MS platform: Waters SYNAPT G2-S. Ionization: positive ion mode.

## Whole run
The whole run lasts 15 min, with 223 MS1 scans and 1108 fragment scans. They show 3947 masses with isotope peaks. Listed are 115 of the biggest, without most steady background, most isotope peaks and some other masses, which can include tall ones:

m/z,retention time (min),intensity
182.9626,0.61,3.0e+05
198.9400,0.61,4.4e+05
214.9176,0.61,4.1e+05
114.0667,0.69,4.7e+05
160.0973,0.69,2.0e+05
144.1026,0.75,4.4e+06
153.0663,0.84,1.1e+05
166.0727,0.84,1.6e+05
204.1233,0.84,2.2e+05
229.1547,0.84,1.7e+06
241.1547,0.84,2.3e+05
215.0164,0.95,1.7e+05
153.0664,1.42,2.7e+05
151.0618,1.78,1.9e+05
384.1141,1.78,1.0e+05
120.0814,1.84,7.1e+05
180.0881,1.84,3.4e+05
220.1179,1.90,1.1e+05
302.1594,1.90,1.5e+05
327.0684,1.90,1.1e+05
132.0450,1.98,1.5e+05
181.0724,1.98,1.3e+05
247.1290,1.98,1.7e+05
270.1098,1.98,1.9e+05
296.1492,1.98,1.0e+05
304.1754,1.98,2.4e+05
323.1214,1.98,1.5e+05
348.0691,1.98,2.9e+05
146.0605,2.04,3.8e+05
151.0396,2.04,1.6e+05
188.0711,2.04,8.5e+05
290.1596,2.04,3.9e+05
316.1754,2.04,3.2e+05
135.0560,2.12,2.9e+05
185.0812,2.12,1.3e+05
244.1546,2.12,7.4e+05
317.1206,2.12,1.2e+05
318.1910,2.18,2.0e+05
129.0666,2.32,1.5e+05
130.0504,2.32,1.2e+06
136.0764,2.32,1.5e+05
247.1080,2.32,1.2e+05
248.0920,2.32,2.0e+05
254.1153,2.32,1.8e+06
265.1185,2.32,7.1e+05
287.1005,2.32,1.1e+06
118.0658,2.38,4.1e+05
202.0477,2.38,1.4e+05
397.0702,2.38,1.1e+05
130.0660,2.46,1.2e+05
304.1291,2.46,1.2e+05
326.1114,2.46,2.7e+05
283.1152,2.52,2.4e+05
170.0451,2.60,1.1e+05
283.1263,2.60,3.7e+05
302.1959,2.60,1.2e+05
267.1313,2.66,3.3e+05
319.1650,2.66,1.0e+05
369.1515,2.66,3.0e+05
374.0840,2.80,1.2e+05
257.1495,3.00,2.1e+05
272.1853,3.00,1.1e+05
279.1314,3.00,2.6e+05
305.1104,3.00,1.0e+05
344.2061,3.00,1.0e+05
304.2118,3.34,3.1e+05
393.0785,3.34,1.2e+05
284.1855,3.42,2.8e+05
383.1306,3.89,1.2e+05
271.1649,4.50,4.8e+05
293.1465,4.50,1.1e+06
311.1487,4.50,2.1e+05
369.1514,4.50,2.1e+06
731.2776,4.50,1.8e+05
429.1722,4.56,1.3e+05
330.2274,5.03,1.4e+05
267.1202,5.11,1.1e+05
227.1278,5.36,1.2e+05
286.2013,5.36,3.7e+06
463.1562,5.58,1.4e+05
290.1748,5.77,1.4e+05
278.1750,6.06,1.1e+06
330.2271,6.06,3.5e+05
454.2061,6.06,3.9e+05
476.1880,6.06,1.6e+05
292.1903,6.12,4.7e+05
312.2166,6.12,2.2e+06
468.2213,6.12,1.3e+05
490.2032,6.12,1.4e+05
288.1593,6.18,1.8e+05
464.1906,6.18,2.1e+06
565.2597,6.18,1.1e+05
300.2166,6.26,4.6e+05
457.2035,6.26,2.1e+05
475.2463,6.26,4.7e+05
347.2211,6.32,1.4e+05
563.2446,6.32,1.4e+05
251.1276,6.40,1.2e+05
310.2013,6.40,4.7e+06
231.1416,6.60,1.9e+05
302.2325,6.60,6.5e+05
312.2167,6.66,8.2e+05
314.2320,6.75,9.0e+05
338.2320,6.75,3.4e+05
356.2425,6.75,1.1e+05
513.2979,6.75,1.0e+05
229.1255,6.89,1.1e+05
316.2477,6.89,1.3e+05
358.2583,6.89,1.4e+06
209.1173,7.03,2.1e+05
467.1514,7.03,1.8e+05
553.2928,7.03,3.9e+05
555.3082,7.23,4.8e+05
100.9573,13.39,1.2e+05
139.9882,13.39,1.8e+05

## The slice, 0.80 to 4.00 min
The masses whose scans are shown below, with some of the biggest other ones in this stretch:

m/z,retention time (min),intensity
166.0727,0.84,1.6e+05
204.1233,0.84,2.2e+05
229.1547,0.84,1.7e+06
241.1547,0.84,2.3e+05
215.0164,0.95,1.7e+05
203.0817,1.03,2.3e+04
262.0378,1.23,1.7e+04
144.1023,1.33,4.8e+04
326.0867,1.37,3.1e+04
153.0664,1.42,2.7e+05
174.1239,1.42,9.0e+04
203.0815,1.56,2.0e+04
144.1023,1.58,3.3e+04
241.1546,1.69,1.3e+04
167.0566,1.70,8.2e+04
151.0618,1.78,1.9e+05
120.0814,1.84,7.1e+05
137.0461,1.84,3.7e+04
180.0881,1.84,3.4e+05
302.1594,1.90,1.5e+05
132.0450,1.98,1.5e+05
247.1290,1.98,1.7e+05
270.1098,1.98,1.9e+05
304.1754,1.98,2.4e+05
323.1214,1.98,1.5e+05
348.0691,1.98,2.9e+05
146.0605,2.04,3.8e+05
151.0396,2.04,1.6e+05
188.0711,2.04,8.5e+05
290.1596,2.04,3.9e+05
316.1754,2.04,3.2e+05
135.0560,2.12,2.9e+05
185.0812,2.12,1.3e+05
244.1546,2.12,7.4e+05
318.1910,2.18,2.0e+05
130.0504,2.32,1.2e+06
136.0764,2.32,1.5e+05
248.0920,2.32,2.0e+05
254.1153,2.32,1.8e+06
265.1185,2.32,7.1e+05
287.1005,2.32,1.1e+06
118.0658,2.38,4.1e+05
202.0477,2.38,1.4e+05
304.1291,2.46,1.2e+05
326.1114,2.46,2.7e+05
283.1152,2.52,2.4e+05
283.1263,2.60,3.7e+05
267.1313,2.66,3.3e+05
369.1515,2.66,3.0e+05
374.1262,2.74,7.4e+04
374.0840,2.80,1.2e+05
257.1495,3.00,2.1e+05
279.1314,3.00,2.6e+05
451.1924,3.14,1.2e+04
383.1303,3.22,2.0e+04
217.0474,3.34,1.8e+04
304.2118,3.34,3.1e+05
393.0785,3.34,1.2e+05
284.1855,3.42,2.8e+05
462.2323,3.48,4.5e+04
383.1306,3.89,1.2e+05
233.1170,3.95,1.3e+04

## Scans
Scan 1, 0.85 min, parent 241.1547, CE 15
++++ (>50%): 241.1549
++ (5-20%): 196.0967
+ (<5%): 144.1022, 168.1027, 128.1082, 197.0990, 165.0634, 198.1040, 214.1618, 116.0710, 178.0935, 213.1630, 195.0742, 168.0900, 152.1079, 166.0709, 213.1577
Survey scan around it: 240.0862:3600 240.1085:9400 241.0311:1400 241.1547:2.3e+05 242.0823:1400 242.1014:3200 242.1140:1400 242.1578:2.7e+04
The ion is C12H21N2O3+. (p = 0.95).
Peaks:
  241.1549 precursor
  196.0967 C10H14NO3+ (loss of C2H7N)
  168.1027 C9H14NO2+ (loss of C3H7NO)
  152.1079 C9H14NO+ (loss of C3H7NO2)
  144.1022 C7H14NO2+ (loss of C5H7NO)
  128.1082 C7H14NO+
  116.0710 C5H10NO2+

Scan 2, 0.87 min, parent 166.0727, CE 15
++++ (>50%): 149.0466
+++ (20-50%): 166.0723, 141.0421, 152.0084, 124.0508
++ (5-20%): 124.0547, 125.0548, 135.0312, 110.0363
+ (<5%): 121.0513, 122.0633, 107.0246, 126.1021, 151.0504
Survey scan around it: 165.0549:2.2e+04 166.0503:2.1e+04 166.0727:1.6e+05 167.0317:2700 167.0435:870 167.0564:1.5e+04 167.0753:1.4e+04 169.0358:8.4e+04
Ion C6H8N5O+, likely [M+H]+ of C6H7N5O; structure open. (p = 0.95). Class: Imidazopyrimidines.
Structure candidates for C6H7N5O [M+H]+, most likely first:
  7-MeG, Cn1cnc2nc(N)nc(O)c21 0.22
  1-Methylguanine, Cn1c(N)nc2nc[nH]c2c1=O 0.06
  3-Methyl-guanine, Cn1c(N)nc(=O)c2[nH]cnc21 0.03
  not listed 0.69
Peaks:
  166.0723 precursor
  149.0466 C6H5N4O+ (loss of NH3)
  135.0312 C5H3N4O+ (loss of CH5N)
  124.0508 C5H6N3O+ (loss of CH2N2)
  121.0513 C5H5N4+ (loss of CH3NO)
  110.0363 C4H4N3O+ (loss of C2H4N2)
  107.0246 C5H3N2O+ (loss of CH5N3)

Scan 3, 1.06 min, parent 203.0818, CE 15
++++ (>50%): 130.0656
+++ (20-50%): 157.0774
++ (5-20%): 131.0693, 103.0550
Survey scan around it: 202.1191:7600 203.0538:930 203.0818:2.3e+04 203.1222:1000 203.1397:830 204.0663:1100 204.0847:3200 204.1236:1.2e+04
Level 3: related to the [M+H]+ ion of Indole-3-acetyl-L-alanine, CC(N=C(O)Cc1c[nH]c2ccccc12)C(=O)O, with -C2H4O (-44.0262 Da). Ion C11H11N2O2+, neutral C11H10N2O2. The link is tentative.
Peaks:
  157.0774 C10H9N2+ (loss of CH2O2)
  130.0656 C9H8N+ (loss of C2H3NO2)

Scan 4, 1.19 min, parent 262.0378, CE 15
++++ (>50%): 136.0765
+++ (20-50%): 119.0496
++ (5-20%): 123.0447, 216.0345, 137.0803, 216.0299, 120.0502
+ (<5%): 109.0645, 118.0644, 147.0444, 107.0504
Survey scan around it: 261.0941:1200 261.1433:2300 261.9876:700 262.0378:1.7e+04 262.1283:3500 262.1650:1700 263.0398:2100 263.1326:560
Ion C9H12NO6S+, likely [M+H]+ of C9H11NO6S; structure open. (p = 0.98). Class: Carboxylic acids and derivatives.
Structure candidates for C9H11NO6S [M+H]+, most likely first:
  tyrosine O-sulfate, NC(Cc1ccc(OS(=O)(=O)O)cc1)C(=O)O 0.50
  not listed 0.50
Peaks:
  216.0345 C8H10NO4S+ (loss of CH2O2)
  136.0765 C8H10NO+
  123.0447 C7H7O2+
  119.0496 C8H7O+
  118.0644 C8H8N+
  109.0645 C7H9O+
  107.0504 C7H7O+

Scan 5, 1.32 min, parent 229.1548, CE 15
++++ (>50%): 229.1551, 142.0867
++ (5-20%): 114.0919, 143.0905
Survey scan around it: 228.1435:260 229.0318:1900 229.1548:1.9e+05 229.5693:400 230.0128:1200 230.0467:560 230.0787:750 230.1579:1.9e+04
[M]+ of C11H21N2O3; best candidate, uncertain: Tmap, CC(C(=O)N1CCCC1C(=O)[O-])[N+](C)(C)C. (p = 0.66).
Structure candidates, most likely first:
  Tmap, CC(C(=O)N1CCCC1C(=O)[O-])[N+](C)(C)C as [M]+ 0.66
  C[N+](C)(C)CCC(=O)N1CCCC1C(=O)O as [M]+ (in silico) 0.03
  not listed 0.31
Peaks:
  229.1551 precursor
  142.0867 C7H12NO2+ (loss of C4H9NO)
  114.0919 C6H12NO+

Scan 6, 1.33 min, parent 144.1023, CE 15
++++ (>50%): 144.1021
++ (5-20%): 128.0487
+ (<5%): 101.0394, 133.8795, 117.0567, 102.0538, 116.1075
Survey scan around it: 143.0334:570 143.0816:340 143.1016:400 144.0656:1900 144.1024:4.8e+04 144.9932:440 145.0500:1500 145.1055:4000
Best ion formula, uncertain: C7H14NO2+. This scan alone may not settle the call.

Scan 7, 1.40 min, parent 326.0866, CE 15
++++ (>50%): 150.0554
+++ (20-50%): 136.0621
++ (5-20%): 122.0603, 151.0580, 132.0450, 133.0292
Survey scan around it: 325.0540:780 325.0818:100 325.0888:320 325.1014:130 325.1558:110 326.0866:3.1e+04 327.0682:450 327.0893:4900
Ion C14H16NO8+, likely [M+H]+ of C14H15NO8; structure open. (p = 0.91). Class: Organooxygen compounds.
Peaks:
  150.0554 C8H8NO2+
  133.0292 C8H5O2+
  132.0450 C8H6NO+
  122.0603 C7H8NO+

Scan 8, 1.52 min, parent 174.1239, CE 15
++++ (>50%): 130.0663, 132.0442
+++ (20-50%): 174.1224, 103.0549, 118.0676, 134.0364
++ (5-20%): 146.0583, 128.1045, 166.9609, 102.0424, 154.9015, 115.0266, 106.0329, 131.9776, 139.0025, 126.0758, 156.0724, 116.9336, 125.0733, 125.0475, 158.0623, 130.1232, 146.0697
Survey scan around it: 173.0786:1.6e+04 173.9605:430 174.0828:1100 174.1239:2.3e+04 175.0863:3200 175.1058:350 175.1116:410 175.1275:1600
No confident formula. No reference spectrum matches.

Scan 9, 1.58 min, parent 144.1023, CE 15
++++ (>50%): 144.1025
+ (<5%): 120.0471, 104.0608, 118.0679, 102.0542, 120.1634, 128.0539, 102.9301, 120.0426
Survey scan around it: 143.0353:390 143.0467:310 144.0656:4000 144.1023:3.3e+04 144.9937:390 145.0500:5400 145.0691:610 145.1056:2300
The ion is C7H14NO2+. This scan alone may not settle the call.

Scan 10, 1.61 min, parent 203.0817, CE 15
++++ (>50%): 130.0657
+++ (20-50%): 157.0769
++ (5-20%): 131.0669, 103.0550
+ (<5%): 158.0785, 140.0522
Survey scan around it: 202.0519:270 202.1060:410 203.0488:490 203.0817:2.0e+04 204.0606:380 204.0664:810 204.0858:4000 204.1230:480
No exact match. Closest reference: Indole-3-acetyl-L-alanine, CC(N=C(O)Cc1c[nH]c2ccccc12)C(=O)O ([M+H]+ 247.1077), shifted by -44.0262 (-C2H4O). So [M+H]+ of C11H10N2O2. Treat the relationship as a lead only.
Peaks:
  157.0769 C10H9N2+ (loss of CH2O2)
  130.0657 C9H8N+ (loss of C2H3NO2)

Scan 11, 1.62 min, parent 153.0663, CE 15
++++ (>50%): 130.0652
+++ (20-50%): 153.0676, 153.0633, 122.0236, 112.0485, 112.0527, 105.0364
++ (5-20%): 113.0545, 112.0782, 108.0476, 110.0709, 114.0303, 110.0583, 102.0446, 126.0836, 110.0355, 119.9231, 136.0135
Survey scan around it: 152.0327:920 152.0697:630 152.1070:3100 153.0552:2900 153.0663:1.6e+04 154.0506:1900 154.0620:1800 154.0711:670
The ion is C7H9N2O2+. This scan alone may not settle the call. Some main peaks are unassigned, so the spectrum may be mixed.

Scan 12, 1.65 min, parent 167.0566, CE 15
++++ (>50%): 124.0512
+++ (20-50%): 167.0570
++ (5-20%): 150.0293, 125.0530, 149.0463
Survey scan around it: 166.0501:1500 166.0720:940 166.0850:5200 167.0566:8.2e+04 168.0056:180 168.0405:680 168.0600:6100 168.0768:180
Ion C6H7N4O2+, likely [M+H]+ of C6H6N4O2; structure open. (p = 0.97).
Structure candidates for C6H6N4O2 [M+H]+, most likely first:
  7-methylxanthine, Cn1cnc2nc(O)nc(O)c21 0.12
  Cn1c(O)nc(O)c2ncnc1-2 (in silico) 0.05
  not listed 0.83
Peaks:
  167.0570 precursor
  150.0293 C6H4N3O2+ (loss of NH3)
  149.0463 C6H5N4O+ (loss of H2O)
  124.0512 C5H6N3O+ (loss of HNCO)

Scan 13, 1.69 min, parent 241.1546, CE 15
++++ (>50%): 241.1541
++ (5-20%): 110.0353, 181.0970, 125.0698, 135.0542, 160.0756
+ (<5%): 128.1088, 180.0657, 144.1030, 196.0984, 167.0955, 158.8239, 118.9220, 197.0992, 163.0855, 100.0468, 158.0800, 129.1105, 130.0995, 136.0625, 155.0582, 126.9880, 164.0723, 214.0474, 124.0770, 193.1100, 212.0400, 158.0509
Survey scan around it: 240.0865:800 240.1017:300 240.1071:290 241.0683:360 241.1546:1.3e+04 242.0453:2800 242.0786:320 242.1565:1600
Best ion formula, uncertain: C12H21N2O3+. This spectrum alone may not be enough to confirm it. (p = 0.78).
Peaks:
  241.1541 precursor
  196.0984 C10H14NO3+ (loss of C2H7N)
  181.0970 C9H13N2O2+ (loss of C3H8O)
  163.0855 C9H11N2O+
  160.0756 C10H10NO+
  158.0800 C7H12NO3+ (loss of C5H9N)
  144.1030 C7H14NO2+ (loss of C5H7NO)
  125.0698 C6H9N2O+
  124.0770 C7H10NO+

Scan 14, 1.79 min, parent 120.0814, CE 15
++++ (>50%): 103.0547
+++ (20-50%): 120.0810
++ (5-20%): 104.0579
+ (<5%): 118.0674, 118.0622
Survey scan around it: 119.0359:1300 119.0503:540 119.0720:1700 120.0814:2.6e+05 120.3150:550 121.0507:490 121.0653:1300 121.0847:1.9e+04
The ion is C8H10N+. (p = 1.00).
Peaks:
  120.0810 precursor
  103.0547 C8H7+ (loss of NH3)

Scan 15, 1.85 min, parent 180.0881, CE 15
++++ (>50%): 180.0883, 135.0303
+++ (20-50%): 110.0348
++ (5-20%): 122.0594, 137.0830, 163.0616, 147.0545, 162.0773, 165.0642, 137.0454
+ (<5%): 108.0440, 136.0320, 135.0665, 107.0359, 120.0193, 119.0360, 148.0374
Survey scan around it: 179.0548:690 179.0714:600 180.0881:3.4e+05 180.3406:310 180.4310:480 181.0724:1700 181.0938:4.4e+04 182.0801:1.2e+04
Ion C7H10N5O+, likely [M+H]+ of C7H9N5O; structure open. (p = 0.97). Class: Imidazopyrimidines.
Structure candidates for C7H9N5O [M+H]+, most likely first:
  CN(C)c1nc2nc[nH]c2c(=O)[nH]1 0.32
  not listed 0.68
Peaks:
  180.0883 precursor
  163.0616 C7H7N4O+ (loss of NH3)
  162.0773 C7H8N5+ (loss of H2O)
  137.0830 C6H9N4+ (loss of HNCO)
  137.0454 C5H5N4O+ (loss of C2H5N)
  135.0665 C6H7N4+ (loss of CH3NO)
  135.0303 C5H3N4O+ (loss of C2H7N)
  119.0360 C5H3N4+ (loss of C2H7NO)
  110.0348 C4H4N3O+ (loss of C3H6N2)
  107.0359 C4H3N4+ (loss of C3H7NO)

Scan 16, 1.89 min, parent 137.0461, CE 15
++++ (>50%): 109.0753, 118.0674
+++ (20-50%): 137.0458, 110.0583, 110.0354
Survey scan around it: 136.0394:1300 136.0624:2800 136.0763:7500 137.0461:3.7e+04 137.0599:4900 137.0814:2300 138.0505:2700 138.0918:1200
Best ion formula, uncertain: C5H5N4O+. Some main peaks are unassigned, so the spectrum may be mixed.

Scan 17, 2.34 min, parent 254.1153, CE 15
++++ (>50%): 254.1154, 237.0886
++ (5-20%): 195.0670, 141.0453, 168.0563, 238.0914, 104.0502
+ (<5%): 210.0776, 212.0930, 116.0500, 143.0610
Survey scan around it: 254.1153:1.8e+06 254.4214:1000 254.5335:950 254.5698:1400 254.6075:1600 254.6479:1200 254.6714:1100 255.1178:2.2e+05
Neutral formula C12H11N7 ([M+H]+); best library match Triamterene, SMILES Nc1nc(N)c2nc(-c3ccccc3)c(N)nc2n1. A positional isomer or stereoisomer could give the same spectrum. Belongs to Pteridines and derivatives.
Peaks:
  254.1154 precursor
  237.0886 C12H9N6+ (loss of NH3)
  212.0930 C11H10N5+ (loss of CH2N2)
  210.0776 C11H8N5+ (loss of CH4N2)
  195.0670 C11H7N4+ (loss of CH5N3)
  168.0563 C10H6N3+ (loss of C2H6N4)
  143.0610 C9H7N2+
  141.0453 C9H5N2+
  116.0500 C8H6N+
  104.0502 C7H6N+

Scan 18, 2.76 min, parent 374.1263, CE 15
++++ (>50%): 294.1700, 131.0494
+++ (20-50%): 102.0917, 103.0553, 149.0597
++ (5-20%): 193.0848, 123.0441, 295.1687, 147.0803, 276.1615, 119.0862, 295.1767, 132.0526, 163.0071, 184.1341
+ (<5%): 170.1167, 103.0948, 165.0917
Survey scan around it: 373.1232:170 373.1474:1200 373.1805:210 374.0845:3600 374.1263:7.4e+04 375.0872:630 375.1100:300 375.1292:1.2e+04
Ion C16H24NO7S+, likely [M+H]+ of C16H23NO7S; structure open. (p = 0.94).
Structure candidates for C16H23NO7S [M+H]+, most likely first:
  O=C(CCCCc1ccc(O)c(OS(=O)(=O)O)c1)N1CCC(O)CC1 0.31
  not listed 0.69
Peaks:
  294.1700 C16H24NO4+ (loss of SO3)
  276.1615 C16H22NO3+ (loss of H2O4S)
  193.0848 C11H13O3+
  184.1341 C10H18NO2+
  170.1167 C9H16NO2+
  165.0917 C10H13O2+
  163.0071 C5H7O4S+
  149.0597 C9H9O2+
  147.0803 C10H11O+
  131.0494 C9H7O+
  123.0441 C7H7O2+
  119.0862 C9H11+
  103.0553 C8H7+
  102.0917 C5H12NO+

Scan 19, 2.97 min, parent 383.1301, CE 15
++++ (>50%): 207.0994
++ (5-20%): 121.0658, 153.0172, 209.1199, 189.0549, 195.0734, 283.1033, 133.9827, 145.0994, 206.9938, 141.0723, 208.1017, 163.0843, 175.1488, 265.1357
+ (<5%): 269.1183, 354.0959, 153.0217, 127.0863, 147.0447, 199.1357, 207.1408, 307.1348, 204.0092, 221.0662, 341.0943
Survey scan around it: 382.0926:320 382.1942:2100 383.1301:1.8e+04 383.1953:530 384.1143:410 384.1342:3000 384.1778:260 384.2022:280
Neutral losses: C6H8O6 to 207.0994. Low-mass fragments fit 121.0658 C8H9O+. No confident formula. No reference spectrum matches.

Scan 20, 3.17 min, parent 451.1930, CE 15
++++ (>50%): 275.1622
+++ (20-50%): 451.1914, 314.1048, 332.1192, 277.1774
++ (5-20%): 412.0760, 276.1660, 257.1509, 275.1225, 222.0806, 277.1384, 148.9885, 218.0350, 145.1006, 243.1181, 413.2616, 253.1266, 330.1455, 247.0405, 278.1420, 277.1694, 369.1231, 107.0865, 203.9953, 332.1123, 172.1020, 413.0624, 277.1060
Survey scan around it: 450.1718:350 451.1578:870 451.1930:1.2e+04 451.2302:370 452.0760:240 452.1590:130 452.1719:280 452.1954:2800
Best ion formula, uncertain: C21H32NaO9+. This spectrum alone may not be enough to confirm it. (p = 0.59).
Peaks:
  451.1914 precursor
  277.1774 C15H26NaO3+
  275.1622 C15H24NaO3+
  257.1509 C15H22NaO2+
  253.1266 C10H21O7+
  243.1181 C19H15+
  145.1006 C11H13+
  107.0865 C8H11+

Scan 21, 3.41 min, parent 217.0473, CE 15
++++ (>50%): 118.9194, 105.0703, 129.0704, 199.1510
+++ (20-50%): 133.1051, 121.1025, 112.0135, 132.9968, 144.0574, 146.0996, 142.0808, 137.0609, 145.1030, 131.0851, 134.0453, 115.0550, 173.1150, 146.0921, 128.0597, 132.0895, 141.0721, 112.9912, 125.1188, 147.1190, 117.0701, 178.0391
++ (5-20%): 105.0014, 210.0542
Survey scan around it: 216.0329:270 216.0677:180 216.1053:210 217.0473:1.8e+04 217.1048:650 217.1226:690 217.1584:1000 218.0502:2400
Low-mass fragments fit 117.0701 C9H9+, 115.0550 C9H7+, 105.0703 C8H9+. No confident formula. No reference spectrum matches.

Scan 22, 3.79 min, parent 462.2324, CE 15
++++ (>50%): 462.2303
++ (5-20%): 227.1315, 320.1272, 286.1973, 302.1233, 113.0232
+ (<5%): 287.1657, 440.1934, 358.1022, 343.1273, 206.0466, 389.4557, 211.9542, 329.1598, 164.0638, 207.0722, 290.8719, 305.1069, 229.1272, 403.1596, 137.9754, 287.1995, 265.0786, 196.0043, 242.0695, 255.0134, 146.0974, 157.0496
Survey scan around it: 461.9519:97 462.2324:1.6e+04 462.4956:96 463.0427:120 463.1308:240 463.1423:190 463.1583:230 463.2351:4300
Neutral losses: C3H9N to 403.1596. Low-mass fragments fit 146.0974 C10H12N+, 113.0232 C5H5O3+. No confident formula. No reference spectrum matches.

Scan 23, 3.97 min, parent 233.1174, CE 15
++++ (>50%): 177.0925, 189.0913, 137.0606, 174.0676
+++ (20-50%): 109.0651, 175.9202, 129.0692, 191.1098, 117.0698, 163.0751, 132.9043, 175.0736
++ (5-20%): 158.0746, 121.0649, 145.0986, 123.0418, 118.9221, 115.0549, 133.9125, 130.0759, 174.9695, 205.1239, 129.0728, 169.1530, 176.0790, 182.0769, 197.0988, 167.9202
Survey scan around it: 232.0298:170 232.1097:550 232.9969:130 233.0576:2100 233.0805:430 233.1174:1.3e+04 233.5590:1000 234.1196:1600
The ion is C14H17O3+. (p = 0.96).
Peaks:
  205.1239 C13H17O2+ (loss of CO)
  189.0913 C12H13O2+ (loss of C2H4O)
  177.0925 C11H13O2+ (loss of C3H4O)
  163.0751 C10H11O2+ (loss of C4H6O)
  137.0606 C8H9O2+ (loss of C6H8O)
  129.0692 C10H9+
  121.0649 C8H9O+
  117.0698 C9H9+
  115.0549 C9H7+
  109.0651 C7H9O+

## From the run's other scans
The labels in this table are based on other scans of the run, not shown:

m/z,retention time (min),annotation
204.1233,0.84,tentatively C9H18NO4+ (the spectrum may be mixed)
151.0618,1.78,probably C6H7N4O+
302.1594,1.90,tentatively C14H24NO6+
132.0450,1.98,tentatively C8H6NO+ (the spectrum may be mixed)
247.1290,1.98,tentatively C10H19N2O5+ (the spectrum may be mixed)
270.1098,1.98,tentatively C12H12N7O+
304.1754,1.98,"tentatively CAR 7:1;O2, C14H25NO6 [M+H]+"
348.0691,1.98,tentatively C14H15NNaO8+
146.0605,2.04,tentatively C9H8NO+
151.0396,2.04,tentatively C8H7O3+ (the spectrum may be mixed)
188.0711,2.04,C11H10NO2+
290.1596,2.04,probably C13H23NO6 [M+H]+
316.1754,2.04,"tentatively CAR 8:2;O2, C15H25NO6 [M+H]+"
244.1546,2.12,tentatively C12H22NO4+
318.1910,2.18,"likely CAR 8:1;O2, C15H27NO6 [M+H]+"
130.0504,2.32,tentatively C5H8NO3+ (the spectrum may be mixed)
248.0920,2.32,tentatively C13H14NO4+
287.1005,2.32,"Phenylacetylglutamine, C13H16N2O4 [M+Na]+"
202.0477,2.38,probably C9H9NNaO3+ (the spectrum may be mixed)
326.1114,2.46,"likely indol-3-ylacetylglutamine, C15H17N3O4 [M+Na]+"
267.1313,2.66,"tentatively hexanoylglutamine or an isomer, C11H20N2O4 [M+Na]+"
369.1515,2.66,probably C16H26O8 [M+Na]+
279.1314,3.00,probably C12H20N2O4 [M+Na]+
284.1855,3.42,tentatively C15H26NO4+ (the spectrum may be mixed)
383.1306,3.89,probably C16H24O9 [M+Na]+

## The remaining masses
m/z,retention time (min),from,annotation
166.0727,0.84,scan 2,probably C6H7N5O [M+H]+
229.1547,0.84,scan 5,"tentatively Tmap, C11H21N2O3 [M]+"
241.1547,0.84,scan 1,C12H21N2O3+
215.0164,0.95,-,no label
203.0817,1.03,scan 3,probably C11H10N2O2 [M+H]+
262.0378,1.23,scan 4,probably C9H11NO6S [M+H]+
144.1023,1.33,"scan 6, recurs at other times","tentatively C7H14NO2+ (perhaps background, or a peak's tail)"
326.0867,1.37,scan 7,probably C14H15NO8 [M+H]+
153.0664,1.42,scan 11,probably C7H9N2O2+ (the spectrum may be mixed)
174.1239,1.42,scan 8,no label
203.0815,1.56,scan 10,probably C11H10N2O2 [M+H]+
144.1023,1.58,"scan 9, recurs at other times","probably C7H14NO2+ (perhaps background, or a peak's tail)"
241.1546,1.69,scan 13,tentatively C12H21N2O3+
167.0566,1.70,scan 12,probably C6H6N4O2 [M+H]+
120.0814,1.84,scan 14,C8H10N+
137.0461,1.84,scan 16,tentatively C5H5N4O+ (the spectrum may be mixed)
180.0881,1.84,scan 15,probably C7H9N5O [M+H]+
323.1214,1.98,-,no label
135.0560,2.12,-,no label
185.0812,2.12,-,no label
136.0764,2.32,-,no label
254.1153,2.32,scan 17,"putatively Triamterene, C12H11N7 [M+H]+"
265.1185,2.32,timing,probably [M+H]+ of the molecule that gives 287.1005 (Phenylacetylglutamine)
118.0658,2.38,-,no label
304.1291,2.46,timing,probably [M+H]+ of the molecule that gives 326.1114 (likely indol-3-ylacetylglutamine)
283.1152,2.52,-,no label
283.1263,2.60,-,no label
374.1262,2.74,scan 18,probably C16H23NO7S [M+H]+
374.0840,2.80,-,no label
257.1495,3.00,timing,probably [M+H]+ of the molecule that gives 279.1314 (C12H20N2O4)
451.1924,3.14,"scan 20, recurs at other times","tentatively C21H32NaO9+ (perhaps background, or a peak's tail)"
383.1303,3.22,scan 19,no label
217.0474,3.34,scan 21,no label
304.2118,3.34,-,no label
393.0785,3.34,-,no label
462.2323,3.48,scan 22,no label
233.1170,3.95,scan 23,C14H17O3+

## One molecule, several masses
- At 2.32 min, 2 masses probably come from one molecule, Phenylacetylglutamine (C13H16N2O4): 287.1005 [M+Na]+ and 265.1185 [M+H]+.
- At 2.46 min, 2 masses probably come from one molecule, likely indol-3-ylacetylglutamine (C15H17N3O4): 326.1114 [M+Na]+ and 304.1291 [M+H]+.
- At 3.00 min, 2 masses probably come from one molecule, C12H20N2O4: 279.1314 [M+Na]+ and 257.1495 [M+H]+.